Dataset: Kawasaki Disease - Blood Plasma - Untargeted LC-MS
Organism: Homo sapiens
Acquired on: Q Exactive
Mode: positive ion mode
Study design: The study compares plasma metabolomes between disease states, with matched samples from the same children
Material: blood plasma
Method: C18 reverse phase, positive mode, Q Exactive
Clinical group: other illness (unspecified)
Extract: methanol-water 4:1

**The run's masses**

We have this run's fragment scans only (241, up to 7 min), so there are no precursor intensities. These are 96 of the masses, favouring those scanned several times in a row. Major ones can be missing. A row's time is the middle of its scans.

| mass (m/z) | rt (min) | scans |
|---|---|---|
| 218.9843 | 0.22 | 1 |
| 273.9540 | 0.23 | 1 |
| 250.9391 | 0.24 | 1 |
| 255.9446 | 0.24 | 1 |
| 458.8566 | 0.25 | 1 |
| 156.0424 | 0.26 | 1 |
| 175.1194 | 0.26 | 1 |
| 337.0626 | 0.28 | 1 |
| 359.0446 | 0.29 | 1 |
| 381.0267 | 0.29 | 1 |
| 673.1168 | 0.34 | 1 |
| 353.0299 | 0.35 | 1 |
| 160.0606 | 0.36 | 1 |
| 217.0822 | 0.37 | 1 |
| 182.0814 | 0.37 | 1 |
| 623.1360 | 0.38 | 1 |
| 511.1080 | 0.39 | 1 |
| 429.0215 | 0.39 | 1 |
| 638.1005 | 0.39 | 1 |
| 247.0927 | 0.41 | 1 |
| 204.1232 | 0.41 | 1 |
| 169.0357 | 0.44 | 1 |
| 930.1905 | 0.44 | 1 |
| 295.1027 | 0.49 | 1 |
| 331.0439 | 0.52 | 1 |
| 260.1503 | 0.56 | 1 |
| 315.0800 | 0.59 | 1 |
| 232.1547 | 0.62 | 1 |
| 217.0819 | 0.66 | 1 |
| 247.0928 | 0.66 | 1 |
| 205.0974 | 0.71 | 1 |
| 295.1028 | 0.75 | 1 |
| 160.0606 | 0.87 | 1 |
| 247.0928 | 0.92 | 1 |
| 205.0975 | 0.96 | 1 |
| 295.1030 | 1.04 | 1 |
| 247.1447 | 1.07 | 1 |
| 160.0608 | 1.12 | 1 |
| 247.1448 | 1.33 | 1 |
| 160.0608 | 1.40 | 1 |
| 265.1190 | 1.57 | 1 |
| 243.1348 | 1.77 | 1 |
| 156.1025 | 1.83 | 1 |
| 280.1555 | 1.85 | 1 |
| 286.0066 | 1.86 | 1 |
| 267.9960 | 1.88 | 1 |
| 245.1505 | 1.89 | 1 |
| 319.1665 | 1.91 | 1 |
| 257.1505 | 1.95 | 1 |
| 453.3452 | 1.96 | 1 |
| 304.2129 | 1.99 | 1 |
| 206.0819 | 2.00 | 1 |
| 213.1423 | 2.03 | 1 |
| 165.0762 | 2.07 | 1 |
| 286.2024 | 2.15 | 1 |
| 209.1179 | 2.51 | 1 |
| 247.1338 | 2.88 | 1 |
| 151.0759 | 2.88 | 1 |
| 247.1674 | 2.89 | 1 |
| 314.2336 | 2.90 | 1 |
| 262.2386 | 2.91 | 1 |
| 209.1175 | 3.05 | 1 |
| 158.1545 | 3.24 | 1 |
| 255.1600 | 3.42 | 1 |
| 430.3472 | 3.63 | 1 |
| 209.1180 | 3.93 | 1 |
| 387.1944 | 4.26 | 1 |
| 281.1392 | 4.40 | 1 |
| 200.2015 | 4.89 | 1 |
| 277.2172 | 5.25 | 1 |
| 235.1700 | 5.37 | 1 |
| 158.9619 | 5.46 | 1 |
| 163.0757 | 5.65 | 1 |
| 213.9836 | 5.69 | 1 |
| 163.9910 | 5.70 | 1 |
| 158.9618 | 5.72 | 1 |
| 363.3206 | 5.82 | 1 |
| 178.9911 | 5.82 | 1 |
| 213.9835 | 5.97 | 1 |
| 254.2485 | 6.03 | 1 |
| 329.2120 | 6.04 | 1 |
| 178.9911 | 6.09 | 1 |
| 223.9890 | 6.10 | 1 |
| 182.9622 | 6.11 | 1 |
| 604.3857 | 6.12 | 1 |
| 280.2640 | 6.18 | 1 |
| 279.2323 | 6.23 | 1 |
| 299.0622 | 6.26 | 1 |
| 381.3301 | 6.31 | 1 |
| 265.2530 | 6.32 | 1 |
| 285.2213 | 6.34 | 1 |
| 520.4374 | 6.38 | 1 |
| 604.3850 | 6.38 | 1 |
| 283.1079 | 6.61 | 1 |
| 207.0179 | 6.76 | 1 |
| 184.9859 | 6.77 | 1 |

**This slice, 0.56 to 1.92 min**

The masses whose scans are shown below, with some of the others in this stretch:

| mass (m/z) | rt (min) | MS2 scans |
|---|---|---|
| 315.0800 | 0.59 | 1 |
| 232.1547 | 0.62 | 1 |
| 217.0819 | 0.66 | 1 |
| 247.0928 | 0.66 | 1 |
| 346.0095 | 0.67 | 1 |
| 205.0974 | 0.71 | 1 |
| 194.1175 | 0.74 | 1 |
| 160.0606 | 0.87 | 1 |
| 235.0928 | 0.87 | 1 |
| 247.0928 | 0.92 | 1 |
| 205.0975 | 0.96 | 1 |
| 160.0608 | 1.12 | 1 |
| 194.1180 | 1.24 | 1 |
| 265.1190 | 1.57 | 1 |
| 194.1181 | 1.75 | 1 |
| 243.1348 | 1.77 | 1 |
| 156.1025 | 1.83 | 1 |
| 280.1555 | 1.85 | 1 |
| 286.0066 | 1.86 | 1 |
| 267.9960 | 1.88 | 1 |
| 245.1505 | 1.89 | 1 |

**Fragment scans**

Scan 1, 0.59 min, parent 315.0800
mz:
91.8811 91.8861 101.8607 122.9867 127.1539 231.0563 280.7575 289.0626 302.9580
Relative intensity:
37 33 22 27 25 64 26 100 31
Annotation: Best ion formula, uncertain: C10H16N2NaO8+. This scan alone may not settle the call. Much of the strong signal is not assigned to this ion.

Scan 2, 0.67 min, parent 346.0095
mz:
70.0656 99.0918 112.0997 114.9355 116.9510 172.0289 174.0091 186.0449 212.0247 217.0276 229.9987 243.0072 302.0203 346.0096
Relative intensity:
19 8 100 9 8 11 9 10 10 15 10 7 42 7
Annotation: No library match. No confident formula. Losses from the precursor: CO2 to 302.0203. Fragments with one fitting formula: 99.0918 C5H11N2+, 70.0656 C4H8N+.

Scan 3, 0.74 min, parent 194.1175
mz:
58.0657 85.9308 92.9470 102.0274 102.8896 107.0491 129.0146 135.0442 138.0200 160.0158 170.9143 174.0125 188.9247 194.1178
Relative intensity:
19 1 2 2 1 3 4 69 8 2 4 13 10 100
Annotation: Ion C11H16NO2+, likely [M]+ of C11H16NO2; structure open.
Structure candidates for C11H16NO2 [M]+, most likely first:
  (4-carboxyphenyl)methyl-trimethylazanium, C[N+](C)(C)Cc1ccc(C(=O)O)cc1 (0.48)
  (3-carboxyphenyl)methyl-trimethylazanium, C[N+](C)(C)Cc1cccc(C(=O)O)c1 (0.03)
  other (0.49)
Assigned peaks:
  58.0657 C3H8N+
  107.0491 C7H7O+
  135.0442 C8H7O2+
  194.1178 precursor

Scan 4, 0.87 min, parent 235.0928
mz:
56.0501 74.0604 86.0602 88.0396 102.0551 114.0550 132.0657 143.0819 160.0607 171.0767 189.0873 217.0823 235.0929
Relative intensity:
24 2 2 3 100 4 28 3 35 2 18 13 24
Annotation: Likely Ethylenediaminetriacetic acid, O=C(O)CNCCN(CC(=O)O)CC(=O)O (C8H14N2O6, [M+H]+). Likely class: Carboxylic acids and derivatives.
Structure candidates for C8H14N2O6 [M+H]+, most likely first:
  Ethylenediaminetriacetic acid, O=C(O)CNCCN(CC(=O)O)CC(=O)O (0.71)
  other (0.29)
Assigned peaks:
  56.0501 C3H6N+
  102.0551 C4H8NO2+ from *CCNCC(=O)O
  132.0657 C5H10NO3+
  160.0607 C6H10NO4+ from *CCN(CC(=O)O)CC(=O)O
  189.0873 C7H13N2O4+
  217.0823 C8H13N2O5+
  235.0929 precursor

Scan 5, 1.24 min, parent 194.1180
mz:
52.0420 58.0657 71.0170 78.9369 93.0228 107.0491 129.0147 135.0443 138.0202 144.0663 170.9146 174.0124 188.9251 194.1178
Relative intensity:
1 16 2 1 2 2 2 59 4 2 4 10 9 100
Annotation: Ion C11H16NO2+, likely [M]+ of C11H16NO2; structure open.
Structure candidates for C11H16NO2 [M]+, most likely first:
  (4-carboxyphenyl)methyl-trimethylazanium, C[N+](C)(C)Cc1ccc(C(=O)O)cc1 (0.48)
  (3-carboxyphenyl)methyl-trimethylazanium, C[N+](C)(C)Cc1cccc(C(=O)O)c1 (0.03)
  other (0.49)
Assigned peaks:
  58.0657 C3H8N+
  107.0491 C7H7O+
  135.0443 C8H7O2+
  194.1178 precursor

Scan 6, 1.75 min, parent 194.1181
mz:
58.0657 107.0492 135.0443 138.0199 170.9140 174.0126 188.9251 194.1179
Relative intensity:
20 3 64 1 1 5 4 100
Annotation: Ion C11H16NO2+, likely [M]+ of C11H16NO2; structure open.
Structure candidates for C11H16NO2 [M]+, most likely first:
  (4-carboxyphenyl)methyl-trimethylazanium, C[N+](C)(C)Cc1ccc(C(=O)O)cc1 (0.48)
  (3-carboxyphenyl)methyl-trimethylazanium, C[N+](C)(C)Cc1cccc(C(=O)O)c1 (0.03)
  other (0.49)
Assigned peaks:
  58.0657 C3H8N+
  107.0492 C7H7O+
  135.0443 C8H7O2+
  194.1179 precursor

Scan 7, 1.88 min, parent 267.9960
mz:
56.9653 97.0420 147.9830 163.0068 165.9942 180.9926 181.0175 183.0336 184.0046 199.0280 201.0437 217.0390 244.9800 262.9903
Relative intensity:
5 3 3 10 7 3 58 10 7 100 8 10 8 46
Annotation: Reads as metal adduct ion.

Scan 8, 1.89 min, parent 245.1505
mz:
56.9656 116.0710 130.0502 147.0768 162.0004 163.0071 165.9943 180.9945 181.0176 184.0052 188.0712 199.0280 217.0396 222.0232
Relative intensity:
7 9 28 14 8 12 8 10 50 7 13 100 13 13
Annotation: The ion is C11H21N2O4+. This scan alone may not settle the call. Much of the strong signal is not assigned to this ion.

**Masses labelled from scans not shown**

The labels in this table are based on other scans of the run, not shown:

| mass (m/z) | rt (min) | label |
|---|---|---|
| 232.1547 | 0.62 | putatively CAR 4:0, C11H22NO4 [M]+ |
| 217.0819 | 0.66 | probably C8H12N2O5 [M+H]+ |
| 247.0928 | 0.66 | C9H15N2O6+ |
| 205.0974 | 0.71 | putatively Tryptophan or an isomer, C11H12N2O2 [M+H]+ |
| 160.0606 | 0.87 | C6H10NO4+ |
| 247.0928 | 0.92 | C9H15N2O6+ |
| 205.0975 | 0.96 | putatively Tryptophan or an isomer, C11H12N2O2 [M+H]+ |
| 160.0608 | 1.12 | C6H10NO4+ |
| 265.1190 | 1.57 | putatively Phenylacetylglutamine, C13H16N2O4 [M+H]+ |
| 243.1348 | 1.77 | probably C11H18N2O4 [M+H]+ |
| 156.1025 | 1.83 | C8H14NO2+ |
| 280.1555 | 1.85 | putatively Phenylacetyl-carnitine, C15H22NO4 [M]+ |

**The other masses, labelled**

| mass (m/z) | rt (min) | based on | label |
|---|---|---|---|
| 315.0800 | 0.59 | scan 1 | tentatively C10H16N2NaO8+ (the spectrum may be mixed) |
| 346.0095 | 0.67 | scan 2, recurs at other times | unknown (perhaps background, or a peak's tail) |
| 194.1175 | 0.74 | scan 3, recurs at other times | probably C11H16NO2 [M]+ (perhaps background, or a peak's tail) |
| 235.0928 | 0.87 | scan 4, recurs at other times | likely Ethylenediaminetriacetic acid, C8H14N2O6 [M+H]+ (perhaps background, or a peak's tail) |
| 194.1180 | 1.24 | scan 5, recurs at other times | probably C11H16NO2 [M]+ (perhaps background, or a peak's tail) |
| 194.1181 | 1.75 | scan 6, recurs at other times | probably C11H16NO2 [M]+ (perhaps background, or a peak's tail) |
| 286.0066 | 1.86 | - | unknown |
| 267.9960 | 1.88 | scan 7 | probably a metal adduct ion |
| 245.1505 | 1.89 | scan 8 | probably C11H21N2O4+ (the spectrum may be mixed) |